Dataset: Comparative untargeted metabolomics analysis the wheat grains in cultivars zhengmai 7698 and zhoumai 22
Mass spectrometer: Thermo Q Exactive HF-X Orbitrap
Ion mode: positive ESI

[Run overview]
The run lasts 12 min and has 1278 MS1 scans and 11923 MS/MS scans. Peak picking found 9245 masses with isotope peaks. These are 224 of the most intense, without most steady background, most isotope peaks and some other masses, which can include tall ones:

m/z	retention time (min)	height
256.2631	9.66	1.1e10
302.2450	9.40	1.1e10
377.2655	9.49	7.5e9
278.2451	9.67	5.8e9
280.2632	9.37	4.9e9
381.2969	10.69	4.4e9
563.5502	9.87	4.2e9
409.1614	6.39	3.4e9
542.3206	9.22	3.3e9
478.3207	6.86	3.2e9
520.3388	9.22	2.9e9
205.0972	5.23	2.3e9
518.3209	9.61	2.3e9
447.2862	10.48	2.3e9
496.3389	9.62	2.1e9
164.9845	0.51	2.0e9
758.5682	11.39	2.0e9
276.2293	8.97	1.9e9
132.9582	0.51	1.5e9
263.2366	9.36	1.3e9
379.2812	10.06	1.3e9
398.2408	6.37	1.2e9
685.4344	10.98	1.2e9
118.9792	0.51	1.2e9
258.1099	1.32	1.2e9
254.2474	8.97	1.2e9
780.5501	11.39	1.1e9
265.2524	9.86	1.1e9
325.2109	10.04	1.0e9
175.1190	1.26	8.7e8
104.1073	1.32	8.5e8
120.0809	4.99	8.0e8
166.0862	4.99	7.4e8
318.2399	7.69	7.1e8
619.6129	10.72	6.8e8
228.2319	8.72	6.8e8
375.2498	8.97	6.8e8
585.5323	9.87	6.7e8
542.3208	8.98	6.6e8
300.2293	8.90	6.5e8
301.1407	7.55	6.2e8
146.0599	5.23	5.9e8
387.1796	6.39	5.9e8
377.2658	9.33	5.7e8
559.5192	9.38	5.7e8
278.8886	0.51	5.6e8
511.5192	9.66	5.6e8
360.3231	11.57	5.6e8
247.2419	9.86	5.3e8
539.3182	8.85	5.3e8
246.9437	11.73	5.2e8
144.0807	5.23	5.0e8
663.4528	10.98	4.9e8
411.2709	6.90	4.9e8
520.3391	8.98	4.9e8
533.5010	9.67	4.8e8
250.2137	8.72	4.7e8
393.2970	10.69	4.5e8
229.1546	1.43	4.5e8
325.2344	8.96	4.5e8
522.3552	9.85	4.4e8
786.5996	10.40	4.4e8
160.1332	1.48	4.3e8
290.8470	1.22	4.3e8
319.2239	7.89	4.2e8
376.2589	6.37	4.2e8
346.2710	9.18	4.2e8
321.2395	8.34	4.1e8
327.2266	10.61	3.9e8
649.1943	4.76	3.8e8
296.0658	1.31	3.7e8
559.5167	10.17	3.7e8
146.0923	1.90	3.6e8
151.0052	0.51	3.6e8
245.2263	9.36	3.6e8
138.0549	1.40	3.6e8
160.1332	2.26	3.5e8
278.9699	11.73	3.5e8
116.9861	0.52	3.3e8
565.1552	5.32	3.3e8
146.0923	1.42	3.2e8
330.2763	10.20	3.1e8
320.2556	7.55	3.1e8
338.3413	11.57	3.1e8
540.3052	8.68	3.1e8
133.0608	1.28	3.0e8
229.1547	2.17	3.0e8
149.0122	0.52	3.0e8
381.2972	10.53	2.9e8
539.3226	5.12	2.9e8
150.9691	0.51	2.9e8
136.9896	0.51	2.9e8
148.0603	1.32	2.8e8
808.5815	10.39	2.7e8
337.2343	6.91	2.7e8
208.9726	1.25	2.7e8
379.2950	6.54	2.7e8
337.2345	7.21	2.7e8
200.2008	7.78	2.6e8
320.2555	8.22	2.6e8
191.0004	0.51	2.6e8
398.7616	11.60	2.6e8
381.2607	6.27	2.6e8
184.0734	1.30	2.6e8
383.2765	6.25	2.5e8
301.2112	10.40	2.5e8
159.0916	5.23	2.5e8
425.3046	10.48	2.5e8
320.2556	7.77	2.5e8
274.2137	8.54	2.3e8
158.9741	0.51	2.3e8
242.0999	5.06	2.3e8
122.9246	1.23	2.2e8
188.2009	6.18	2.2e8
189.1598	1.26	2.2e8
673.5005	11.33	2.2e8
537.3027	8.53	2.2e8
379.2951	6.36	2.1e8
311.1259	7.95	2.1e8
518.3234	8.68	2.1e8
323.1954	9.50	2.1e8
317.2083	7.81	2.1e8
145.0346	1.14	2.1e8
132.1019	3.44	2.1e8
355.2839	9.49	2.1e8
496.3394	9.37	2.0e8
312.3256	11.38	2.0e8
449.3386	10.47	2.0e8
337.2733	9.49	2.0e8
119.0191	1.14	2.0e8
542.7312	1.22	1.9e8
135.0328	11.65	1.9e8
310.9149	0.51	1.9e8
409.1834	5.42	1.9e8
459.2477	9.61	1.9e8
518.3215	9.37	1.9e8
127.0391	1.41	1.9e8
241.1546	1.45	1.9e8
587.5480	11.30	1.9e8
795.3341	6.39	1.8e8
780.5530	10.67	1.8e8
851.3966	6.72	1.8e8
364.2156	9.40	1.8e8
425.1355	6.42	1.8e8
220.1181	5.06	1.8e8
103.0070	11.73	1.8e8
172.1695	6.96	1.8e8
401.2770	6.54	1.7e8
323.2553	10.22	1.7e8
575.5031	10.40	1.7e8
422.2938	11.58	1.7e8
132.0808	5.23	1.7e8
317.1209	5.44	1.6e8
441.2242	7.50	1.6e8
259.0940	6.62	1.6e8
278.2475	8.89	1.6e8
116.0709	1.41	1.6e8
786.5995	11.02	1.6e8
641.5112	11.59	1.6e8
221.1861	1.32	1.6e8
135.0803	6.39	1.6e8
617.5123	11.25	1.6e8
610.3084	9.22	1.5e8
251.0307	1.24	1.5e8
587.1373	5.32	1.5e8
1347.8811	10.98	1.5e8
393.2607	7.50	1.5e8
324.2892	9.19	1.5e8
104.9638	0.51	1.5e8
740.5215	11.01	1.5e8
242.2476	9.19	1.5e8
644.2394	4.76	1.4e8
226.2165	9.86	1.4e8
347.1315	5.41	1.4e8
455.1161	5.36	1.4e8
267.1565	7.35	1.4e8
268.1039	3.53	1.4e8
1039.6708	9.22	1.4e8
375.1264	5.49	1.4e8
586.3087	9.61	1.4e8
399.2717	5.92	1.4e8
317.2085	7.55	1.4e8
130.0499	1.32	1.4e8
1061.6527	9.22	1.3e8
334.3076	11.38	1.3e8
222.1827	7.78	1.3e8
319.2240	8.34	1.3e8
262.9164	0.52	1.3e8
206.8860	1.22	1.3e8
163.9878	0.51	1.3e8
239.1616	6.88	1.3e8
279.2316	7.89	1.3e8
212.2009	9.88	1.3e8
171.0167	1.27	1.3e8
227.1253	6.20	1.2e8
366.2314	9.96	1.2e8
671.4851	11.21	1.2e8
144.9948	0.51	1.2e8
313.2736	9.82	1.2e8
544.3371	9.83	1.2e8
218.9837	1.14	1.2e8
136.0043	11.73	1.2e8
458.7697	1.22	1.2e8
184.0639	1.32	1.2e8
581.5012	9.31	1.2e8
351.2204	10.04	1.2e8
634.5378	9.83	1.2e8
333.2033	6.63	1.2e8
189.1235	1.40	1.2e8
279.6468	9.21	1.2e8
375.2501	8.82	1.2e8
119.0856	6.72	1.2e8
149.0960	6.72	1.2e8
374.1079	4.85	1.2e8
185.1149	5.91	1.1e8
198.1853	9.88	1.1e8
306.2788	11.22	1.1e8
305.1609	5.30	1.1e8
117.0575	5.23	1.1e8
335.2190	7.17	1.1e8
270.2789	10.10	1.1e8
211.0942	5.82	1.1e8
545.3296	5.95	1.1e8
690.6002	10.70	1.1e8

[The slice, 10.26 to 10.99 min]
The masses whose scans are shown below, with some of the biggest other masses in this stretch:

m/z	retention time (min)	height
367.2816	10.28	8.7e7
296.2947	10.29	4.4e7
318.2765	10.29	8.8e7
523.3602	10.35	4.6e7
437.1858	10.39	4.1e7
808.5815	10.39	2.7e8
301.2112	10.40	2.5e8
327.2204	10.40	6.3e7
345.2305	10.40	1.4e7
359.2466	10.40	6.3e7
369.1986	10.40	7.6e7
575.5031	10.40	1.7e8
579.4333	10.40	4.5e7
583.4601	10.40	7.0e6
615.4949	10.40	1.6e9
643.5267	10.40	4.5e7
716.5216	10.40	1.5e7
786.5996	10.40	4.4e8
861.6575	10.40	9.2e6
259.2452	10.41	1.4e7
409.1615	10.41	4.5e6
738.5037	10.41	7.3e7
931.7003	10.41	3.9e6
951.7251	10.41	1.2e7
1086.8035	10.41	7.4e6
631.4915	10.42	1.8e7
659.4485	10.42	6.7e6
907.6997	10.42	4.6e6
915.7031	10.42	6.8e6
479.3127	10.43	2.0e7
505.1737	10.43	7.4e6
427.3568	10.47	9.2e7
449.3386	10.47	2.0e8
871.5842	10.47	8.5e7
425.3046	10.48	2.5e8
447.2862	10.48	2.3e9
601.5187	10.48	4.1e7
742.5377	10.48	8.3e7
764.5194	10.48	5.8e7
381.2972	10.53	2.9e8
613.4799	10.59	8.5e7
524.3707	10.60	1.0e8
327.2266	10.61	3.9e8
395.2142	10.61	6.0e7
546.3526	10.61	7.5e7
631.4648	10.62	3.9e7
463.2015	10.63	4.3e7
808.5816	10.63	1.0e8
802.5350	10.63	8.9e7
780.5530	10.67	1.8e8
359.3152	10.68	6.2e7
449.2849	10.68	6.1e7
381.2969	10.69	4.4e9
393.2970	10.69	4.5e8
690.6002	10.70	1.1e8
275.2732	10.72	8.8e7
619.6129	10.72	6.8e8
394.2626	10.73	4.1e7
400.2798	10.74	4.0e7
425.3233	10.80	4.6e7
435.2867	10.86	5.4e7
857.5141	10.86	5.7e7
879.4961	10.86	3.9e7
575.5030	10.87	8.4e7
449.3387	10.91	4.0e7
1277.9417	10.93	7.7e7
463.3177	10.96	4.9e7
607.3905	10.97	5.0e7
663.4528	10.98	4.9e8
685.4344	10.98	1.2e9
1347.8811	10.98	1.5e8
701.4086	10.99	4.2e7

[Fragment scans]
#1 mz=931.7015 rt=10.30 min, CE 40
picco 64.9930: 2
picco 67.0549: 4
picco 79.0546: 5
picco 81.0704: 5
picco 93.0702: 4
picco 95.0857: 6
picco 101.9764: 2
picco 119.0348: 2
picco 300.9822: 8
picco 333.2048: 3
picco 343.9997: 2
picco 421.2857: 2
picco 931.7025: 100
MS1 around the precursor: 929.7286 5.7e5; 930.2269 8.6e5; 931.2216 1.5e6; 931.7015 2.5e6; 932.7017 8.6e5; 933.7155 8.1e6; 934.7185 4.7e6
By mass alone: 95.0857 C7H11+, 93.0702 C7H9+, 81.0704 C6H9+, 79.0546 C6H7+, 67.0549 C5H7+. No formula scored well. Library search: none.

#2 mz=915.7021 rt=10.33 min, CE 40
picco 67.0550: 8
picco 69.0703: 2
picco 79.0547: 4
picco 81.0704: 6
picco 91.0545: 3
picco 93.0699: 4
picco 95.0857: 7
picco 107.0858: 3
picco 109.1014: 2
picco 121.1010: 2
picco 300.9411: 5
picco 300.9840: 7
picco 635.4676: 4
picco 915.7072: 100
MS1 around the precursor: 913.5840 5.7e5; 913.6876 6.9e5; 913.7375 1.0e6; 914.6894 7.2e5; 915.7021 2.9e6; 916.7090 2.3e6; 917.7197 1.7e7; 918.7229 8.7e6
Ion C57H96NaO7+, likely [M+Na]+ of C57H96O7; structure open. Confidence 0.78.
Assigned peaks:
  67.0550: C5H7+
  69.0703: C5H9+
  79.0547: C6H7+
  81.0704: C6H9+
  91.0545: C7H7+
  93.0699: C7H9+
  95.0857: C7H11+
  107.0858: C8H11+
  109.1014: C8H13+
  121.1010: C9H13+
  915.7072: precursor

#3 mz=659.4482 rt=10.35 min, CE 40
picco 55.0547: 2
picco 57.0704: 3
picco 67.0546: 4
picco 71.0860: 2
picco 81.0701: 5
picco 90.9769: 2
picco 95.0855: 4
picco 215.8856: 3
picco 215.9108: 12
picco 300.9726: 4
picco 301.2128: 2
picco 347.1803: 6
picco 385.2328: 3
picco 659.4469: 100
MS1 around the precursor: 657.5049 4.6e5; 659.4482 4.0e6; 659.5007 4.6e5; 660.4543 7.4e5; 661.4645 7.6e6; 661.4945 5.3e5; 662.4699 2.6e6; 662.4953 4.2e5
By mass alone: 95.0855 C7H11+, 81.0701 C6H9+, 71.0860 C5H11+, 67.0546 C5H7+, 57.0704 C4H9+, 55.0547 C4H7+. No formula scored well. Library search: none.

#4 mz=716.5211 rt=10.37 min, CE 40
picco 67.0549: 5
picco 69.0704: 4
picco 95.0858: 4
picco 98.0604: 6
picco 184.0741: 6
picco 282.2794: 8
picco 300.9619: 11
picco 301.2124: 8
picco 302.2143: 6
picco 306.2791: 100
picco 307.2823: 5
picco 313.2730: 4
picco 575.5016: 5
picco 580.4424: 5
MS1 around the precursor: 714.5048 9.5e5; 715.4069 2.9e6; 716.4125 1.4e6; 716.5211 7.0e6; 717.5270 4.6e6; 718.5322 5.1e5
Tentative composition C39H75NO8P+. Confidence 0.84. Class: Glycerophospholipids.
Assigned peaks:
  67.0549: C5H7+
  69.0704: C5H9+
  98.0604: C5H8NO+
  184.0741: C5H15NO4P+
  282.2794: C18H36NO+
  306.2791: C20H36NO+

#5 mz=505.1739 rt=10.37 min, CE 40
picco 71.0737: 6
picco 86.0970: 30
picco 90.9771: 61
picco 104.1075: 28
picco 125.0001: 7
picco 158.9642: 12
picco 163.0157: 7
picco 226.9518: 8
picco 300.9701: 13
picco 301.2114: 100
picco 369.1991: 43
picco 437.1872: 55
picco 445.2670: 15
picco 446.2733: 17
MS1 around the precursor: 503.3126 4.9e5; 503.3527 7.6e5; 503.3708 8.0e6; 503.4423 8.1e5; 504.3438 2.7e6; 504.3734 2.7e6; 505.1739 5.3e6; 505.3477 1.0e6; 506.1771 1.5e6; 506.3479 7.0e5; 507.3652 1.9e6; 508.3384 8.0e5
By mass alone: 104.1075 C5H14NO+, 86.0970 C5H12N+. No formula scored well. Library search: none.

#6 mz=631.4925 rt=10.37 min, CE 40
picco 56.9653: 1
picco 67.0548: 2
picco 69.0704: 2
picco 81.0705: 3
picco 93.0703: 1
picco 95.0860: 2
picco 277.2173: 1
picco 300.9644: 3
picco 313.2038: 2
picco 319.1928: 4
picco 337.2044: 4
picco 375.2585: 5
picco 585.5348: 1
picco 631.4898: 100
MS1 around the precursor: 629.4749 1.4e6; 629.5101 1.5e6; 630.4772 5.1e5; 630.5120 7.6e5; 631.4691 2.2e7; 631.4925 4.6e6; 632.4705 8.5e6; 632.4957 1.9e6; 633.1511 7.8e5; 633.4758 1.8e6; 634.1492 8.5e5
The ion is C37H68NaO6+. A better scan would help confirm this. The spectrum may be mixed.

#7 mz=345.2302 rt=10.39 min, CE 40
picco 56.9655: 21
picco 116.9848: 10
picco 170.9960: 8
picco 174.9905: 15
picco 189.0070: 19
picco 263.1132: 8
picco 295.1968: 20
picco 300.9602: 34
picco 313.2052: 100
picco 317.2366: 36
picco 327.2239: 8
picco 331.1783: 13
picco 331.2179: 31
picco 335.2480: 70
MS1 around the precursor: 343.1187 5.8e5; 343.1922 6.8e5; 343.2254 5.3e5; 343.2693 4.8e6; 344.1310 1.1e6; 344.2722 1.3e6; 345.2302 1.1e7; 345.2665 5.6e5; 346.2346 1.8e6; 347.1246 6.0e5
Losses from the precursor: CO to 317.2366, CH4O to 313.2052. No formula scored well. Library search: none.

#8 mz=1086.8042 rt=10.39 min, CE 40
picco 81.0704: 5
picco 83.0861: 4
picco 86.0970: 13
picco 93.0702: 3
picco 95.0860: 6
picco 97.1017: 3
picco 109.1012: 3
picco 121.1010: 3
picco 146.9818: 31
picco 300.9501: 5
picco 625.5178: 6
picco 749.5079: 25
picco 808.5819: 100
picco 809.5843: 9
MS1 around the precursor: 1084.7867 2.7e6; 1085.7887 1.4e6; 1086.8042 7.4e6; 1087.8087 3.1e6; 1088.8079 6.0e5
By mass alone: 95.0860 C7H11+, 86.0970 C5H12N+, 81.0704 C6H9+. No formula scored well. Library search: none.

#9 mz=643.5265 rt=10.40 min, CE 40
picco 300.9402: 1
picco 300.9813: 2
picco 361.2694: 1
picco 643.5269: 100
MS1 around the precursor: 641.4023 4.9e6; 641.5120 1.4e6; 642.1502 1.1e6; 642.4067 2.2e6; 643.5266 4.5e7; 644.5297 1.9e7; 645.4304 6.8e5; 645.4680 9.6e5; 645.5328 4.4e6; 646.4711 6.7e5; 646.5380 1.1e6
The ion is C39H72NaO5+. A better scan would help confirm this.

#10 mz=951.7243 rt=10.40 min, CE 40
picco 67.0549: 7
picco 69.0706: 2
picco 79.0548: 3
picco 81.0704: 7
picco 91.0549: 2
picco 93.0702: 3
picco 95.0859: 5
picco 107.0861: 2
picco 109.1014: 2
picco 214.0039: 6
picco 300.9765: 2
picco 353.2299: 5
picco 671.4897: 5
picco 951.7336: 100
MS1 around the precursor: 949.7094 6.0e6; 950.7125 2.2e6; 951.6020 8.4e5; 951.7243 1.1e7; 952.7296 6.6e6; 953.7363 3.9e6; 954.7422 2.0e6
Tentative composition C57H100NaO9+.
Assigned peaks:
  67.0549: C5H7+
  69.0706: C5H9+
  79.0548: C6H7+
  81.0704: C6H9+
  91.0549: C7H7+
  93.0702: C7H9+
  95.0859: C7H11+
  107.0861: C8H11+
  109.1014: C8H13+
  353.2299: C18H34NaO5+
  951.7336: precursor

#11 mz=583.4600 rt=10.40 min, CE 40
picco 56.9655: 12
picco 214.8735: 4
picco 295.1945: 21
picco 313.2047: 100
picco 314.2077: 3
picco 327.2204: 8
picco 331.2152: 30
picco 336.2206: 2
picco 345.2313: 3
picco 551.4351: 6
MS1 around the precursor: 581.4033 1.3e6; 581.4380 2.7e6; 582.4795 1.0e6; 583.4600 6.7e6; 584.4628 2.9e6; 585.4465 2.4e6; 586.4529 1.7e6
Candidate ion formulas, none certain: C33H64N2O4P+, score 0.84. If right, neutral C33H63N2O4P, [M+H]+. Under C33H64N2O4P+: fragments: 551.4351 C32H60N2O3P+, 331.2152 C16H32N2O3P+. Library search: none.

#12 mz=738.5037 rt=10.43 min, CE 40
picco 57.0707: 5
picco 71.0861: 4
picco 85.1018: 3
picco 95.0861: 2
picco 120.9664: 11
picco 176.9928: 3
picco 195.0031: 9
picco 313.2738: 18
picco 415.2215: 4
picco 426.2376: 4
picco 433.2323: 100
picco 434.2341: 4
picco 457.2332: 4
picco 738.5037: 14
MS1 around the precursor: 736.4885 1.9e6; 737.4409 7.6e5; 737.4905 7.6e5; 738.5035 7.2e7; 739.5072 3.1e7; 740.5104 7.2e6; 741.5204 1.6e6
Likely LNAPE 16:0/N-18:2, CCCCCC=CCC=CCCCCCCCC(=O)NCCOP(=O)(O)OCC(O)COC(=O)CCCCCCCCCCCCCCC or a close isomer (C39H74NO8P, [M+Na]+). Confidence 0.76. Class: Glycerophospholipids.
Assigned peaks:
  57.0707: C4H9+
  195.0031: C3H9NaO6P+
  313.2738: C19H37O3+
  433.2323: C19H39NaO7P+
  738.5037: precursor

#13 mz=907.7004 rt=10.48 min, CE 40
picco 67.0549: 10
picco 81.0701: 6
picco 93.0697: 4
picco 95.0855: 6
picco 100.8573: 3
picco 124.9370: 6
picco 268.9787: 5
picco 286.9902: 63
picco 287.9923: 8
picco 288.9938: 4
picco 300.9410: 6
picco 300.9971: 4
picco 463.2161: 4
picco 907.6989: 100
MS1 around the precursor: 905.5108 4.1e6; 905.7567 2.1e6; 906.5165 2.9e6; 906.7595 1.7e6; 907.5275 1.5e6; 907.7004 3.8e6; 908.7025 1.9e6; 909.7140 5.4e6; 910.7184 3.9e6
By mass alone: 95.0855 C7H11+, 93.0697 C7H9+, 81.0701 C6H9+, 67.0549 C5H7+. No formula scored well. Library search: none.

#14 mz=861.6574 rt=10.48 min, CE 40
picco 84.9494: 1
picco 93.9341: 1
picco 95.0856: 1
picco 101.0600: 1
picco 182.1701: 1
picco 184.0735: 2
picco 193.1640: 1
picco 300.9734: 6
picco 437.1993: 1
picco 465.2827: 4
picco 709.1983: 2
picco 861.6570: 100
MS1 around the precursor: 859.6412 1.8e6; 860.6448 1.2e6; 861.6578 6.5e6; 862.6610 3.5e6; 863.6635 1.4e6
By mass alone: 101.0600 C5H9O2+, 95.0856 C7H11+. No formula scored well. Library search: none.

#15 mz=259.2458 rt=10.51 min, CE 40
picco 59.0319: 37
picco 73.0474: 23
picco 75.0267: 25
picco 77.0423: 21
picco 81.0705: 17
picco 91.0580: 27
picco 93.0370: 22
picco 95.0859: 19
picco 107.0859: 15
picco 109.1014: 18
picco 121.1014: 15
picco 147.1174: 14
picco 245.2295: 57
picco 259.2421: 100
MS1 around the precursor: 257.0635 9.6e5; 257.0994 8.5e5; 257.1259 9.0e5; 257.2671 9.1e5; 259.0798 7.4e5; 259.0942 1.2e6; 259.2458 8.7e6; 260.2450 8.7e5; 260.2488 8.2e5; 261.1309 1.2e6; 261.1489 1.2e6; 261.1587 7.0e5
No formula scored well. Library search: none.

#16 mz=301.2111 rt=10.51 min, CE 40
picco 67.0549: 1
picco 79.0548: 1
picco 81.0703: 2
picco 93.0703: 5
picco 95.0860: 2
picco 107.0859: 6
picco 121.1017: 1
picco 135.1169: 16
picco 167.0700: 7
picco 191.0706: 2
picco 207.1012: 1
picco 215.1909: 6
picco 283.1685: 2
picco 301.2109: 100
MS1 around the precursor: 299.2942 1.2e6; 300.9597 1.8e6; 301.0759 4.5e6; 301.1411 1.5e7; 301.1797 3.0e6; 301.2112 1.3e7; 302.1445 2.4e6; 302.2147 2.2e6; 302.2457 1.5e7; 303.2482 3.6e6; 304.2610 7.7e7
By mass alone: 135.1169 C10H15+, 121.1017 C9H13+, 107.0859 C8H11+, 95.0860 C7H11+, 93.0703 C7H9+, 81.0703 C6H9+, 79.0548 C6H7+, 67.0549 C5H7+. No formula scored well. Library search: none. The spectrum may be mixed.

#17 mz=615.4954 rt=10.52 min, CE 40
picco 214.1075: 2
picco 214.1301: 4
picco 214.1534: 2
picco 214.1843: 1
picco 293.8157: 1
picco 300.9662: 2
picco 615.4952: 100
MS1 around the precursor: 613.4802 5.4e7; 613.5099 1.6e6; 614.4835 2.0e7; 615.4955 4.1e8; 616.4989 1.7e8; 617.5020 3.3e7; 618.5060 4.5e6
Tentative composition C37H68NaO5+. A better scan would help confirm this.

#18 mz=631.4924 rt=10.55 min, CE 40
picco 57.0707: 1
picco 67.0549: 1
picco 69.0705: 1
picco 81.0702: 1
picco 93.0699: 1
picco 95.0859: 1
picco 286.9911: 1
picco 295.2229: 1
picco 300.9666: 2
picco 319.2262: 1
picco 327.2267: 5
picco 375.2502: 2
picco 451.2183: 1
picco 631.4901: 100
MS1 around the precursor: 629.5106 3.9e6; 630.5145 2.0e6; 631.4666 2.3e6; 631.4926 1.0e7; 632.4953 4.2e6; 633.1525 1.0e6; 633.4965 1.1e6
The ion is C37H68NaO6+. A better scan would help confirm this.

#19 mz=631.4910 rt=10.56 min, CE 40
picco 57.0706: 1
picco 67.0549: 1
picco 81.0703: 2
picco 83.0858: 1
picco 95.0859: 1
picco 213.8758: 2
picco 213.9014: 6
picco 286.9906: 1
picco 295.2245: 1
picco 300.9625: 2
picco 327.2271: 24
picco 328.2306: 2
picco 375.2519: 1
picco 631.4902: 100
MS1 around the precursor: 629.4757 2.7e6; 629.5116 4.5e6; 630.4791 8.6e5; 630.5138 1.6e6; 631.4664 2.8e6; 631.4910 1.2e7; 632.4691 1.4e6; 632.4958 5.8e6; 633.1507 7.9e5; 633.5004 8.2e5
The ion is C37H68NaO6+. A better scan would help confirm this.

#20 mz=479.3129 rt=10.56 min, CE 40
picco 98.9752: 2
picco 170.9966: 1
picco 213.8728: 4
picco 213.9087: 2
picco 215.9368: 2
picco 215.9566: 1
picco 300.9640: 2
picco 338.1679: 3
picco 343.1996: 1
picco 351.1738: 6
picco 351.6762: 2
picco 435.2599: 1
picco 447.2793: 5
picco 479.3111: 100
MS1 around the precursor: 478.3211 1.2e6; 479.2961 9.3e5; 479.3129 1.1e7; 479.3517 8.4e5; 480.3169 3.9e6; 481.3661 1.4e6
No formula scored well. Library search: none.

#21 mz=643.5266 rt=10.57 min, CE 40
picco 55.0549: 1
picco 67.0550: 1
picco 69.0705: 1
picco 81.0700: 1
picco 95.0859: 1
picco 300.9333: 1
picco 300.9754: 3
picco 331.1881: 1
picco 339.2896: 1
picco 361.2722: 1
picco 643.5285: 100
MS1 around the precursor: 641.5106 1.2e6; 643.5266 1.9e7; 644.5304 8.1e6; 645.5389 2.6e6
The ion is C39H72NaO5+. Confidence 0.98. Class: Glycerolipids.
Assigned peaks:
  55.0549: C4H7+
  67.0550: C5H7+
  69.0705: C5H9+
  81.0700: C6H9+
  95.0859: C7H11+
  331.1881: C18H28NaO4+
  339.2896: C21H39O3+
  361.2722: C21H38NaO3+
  643.5285: precursor

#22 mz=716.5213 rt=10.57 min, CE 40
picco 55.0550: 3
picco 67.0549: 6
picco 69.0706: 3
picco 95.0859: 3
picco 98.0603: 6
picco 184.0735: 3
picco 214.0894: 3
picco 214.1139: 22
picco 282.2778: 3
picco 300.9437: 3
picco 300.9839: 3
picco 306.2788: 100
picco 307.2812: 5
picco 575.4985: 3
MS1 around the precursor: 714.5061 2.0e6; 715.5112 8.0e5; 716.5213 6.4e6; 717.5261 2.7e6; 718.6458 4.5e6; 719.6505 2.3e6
Comes out with scan 12, and the two masses fit one molecule, C39H74NO8P, as [M+Na]+ there and [M+H]+ here. That would make the ion C39H75NO8P+.
Assigned peaks:
  67.0549: C5H7+
  98.0603: C5H8NO+
  306.2788: C20H36NO+

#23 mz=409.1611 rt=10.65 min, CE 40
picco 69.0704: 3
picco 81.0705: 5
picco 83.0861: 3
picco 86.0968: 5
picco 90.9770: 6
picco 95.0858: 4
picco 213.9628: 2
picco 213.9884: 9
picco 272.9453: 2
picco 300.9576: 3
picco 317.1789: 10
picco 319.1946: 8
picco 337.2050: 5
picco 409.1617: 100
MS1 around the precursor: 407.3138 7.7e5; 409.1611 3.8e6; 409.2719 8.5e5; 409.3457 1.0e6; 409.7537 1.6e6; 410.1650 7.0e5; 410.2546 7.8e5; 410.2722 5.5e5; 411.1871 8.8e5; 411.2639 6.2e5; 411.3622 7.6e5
By mass alone: 95.0858 C7H11+, 86.0968 C5H12N+, 83.0861 C6H11+, 81.0705 C6H9+, 69.0704 C5H9+. No formula scored well. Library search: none.

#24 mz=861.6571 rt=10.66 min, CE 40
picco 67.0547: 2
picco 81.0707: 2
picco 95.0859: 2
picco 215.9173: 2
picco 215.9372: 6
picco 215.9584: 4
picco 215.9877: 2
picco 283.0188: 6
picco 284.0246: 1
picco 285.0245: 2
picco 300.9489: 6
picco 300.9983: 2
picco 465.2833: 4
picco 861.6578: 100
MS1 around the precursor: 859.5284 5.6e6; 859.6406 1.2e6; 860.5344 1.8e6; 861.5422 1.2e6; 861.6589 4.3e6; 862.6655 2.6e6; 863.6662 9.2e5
By mass alone: 95.0859 C7H11+, 81.0707 C6H9+, 67.0547 C5H7+. No formula scored well. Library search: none.

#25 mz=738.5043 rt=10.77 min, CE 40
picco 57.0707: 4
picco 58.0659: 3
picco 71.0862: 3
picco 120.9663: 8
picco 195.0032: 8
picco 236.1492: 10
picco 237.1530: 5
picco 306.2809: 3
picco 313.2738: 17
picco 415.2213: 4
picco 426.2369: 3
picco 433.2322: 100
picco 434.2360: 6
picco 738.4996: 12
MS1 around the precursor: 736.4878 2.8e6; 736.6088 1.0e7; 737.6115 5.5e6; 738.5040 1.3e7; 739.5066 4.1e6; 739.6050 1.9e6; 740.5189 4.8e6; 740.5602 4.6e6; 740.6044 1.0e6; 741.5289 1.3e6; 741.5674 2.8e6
Likely LNAPE 16:0/N-18:2, CCCCCC=CCC=CCCCCCCCC(=O)NCCOP(=O)(O)OCC(O)COC(=O)CCCCCCCCCCCCCCC or a close isomer (C39H74NO8P, [M+Na]+). Confidence 0.75. Class: Glycerophospholipids.
Assigned peaks:
  57.0707: C4H9+
  195.0032: C3H9NaO6P+
  236.1492: C10H22NO5+
  313.2738: C19H37O3+
  433.2322: C19H39NaO7P+
  738.4996: precursor

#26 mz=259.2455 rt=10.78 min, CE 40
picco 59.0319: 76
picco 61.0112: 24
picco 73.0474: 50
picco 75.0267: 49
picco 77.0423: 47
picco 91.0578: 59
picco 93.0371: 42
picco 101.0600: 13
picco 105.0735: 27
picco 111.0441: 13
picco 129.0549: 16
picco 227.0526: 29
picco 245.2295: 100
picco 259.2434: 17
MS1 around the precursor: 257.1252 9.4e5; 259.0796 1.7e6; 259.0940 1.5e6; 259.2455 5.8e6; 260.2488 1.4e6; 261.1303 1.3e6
No formula scored well. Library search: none.

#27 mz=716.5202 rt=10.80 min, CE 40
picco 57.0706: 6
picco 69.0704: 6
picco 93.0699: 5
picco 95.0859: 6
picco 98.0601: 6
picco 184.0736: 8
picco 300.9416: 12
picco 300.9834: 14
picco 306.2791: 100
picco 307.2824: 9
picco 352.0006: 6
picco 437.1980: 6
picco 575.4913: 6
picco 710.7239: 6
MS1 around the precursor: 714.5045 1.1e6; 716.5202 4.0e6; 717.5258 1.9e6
This mass peaks at the same time as that of scan 12, and the two masses fit one molecule, C39H74NO8P, as [M+Na]+ there and [M+H]+ here. That would make the ion C39H75NO8P+.
Assigned peaks:
  57.0706: C4H9+
  69.0704: C5H9+
  93.0699: C7H9+
  95.0859: C7H11+
  98.0601: C5H8NO+
  184.0736: C5H15NO4P+
  306.2791: C20H36NO+

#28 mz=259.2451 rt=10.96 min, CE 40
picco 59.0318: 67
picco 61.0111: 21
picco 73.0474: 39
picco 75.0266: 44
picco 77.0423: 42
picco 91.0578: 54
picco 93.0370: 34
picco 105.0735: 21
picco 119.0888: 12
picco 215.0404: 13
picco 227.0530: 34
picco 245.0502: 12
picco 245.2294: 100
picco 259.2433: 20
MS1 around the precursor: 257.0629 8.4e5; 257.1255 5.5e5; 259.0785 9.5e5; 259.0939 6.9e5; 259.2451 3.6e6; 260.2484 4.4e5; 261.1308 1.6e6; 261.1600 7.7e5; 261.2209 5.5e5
No formula scored well. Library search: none.

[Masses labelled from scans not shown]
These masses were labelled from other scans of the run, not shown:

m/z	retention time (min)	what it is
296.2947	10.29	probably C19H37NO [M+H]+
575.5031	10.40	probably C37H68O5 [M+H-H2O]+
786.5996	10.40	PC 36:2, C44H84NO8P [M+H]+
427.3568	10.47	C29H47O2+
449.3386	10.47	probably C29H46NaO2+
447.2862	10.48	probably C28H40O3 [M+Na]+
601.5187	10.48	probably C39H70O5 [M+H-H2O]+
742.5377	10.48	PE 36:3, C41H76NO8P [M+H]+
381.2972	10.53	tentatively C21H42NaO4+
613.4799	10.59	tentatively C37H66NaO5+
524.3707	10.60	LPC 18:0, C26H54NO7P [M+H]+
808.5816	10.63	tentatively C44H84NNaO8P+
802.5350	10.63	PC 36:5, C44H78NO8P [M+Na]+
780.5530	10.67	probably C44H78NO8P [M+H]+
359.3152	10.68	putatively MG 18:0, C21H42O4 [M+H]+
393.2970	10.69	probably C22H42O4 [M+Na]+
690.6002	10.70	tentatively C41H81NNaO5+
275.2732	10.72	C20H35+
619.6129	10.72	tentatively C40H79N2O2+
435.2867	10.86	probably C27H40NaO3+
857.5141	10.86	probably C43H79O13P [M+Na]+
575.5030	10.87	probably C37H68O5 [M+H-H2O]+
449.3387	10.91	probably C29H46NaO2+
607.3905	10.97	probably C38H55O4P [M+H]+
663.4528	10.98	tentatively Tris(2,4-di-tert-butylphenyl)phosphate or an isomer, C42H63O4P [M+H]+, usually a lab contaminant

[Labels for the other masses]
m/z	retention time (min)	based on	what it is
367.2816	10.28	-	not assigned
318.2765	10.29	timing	probably [M+Na]+ of the molecule that gives 296.2947 (C19H37NO)
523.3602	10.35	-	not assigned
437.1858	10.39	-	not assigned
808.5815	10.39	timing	probably [M+Na]+ of the molecule that gives 786.5996 (PC 36:2)
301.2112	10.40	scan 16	not assigned
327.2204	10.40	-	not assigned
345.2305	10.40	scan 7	not assigned
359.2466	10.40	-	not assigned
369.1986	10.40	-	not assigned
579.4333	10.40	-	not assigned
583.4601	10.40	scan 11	not assigned
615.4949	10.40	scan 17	tentatively C37H68NaO5+
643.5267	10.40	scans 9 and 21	probably C39H72NaO5+
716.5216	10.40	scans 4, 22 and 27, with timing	probably [M+H]+ of the molecule that gives 738.5037 (likely LNAPE 16:0/N-18:2 or an isomer)
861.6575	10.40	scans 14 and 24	not assigned
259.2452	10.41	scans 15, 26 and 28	not assigned
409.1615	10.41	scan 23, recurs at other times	not assigned (perhaps background, or a peak's tail)
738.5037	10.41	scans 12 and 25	likely LNAPE 16:0/N-18:2 or an isomer, C39H74NO8P [M+Na]+
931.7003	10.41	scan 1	not assigned
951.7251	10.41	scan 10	tentatively C57H100NaO9+
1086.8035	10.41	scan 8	not assigned
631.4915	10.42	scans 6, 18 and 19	probably C37H68NaO6+ (the spectrum may be mixed)
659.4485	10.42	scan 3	not assigned
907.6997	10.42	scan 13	not assigned
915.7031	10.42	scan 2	probably C57H96O7 [M+Na]+
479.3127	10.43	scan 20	not assigned
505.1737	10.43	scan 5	not assigned
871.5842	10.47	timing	probably [2M+Na]+ of the molecule that gives 447.2862 (C28H40O3)
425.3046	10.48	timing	probably [M+H]+ of the molecule that gives 447.2862 (C28H40O3)
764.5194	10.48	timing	probably [M+Na]+ of the molecule that gives 742.5377 (PE 36:3)
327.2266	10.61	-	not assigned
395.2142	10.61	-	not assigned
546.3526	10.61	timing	probably [M+Na]+ of the molecule that gives 524.3707 (LPC 18:0)
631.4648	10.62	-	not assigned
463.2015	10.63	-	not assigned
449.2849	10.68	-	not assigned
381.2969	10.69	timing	probably [M+Na]+ of the molecule that gives 359.3152 (putatively MG 18:0)
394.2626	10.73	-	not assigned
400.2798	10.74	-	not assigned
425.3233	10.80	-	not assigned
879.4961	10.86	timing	probably [M+2Na-H]+ of the molecule that gives 857.5141 (C43H79O13P)
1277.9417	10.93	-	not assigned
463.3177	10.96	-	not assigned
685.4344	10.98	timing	probably [M+Na]+ of the molecule that gives 663.4528 (tentatively Tris(2,4-di-tert-butylphenyl)phosphate or an isomer), usually a lab contaminant
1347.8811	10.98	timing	probably [2M+Na]+ of the molecule that gives 663.4528 (tentatively Tris(2,4-di-tert-butylphenyl)phosphate or an isomer), usually a lab contaminant
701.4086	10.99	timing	probably [M+K]+ of the molecule that gives 663.4528 (tentatively Tris(2,4-di-tert-butylphenyl)phosphate or an isomer), usually a lab contaminant

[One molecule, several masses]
- At 10.29 min, 2 masses probably come from one molecule, C19H37NO: 296.2947 [M+H]+ and 318.2765 [M+Na]+.
- At 10.40 min, 2 masses probably come from one molecule, PC 36:2 (C44H84NO8P): 786.5996 [M+H]+ and 808.5815 [M+Na]+.
- At 10.41 min, 2 masses probably come from one molecule, likely LNAPE 16:0/N-18:2 or an isomer (C39H74NO8P): 738.5037 [M+Na]+ and 716.5216 [M+H]+.
- At 10.48 min, 2 masses probably come from one molecule, PE 36:3 (C41H76NO8P): 742.5377 [M+H]+ and 764.5194 [M+Na]+.
- At 10.48 min, 3 masses probably come from one molecule, C28H40O3: 447.2862 [M+Na]+, 425.3046 [M+H]+ and 871.5842 [2M+Na]+.
- At 10.60 min, 2 masses probably come from one molecule, LPC 18:0 (C26H54NO7P): 524.3707 [M+H]+ and 546.3526 [M+Na]+.
- At 10.68 min, 2 masses probably come from one molecule, putatively MG 18:0 (C21H42O4): 359.3152 [M+H]+ and 381.2969 [M+Na]+.
- At 10.86 min, 2 masses probably come from one molecule, C43H79O13P: 857.5141 [M+Na]+ and 879.4961 [M+2Na-H]+.
- At 10.98 min, 4 masses probably come from one molecule, tentatively Tris(2,4-di-tert-butylphenyl)phosphate or an isomer (C42H63O4P), usually a lab contaminant: 663.4528 [M+H]+, 685.4344 [M+Na]+, 701.4086 [M+K]+ and 1347.8811 [2M+Na]+.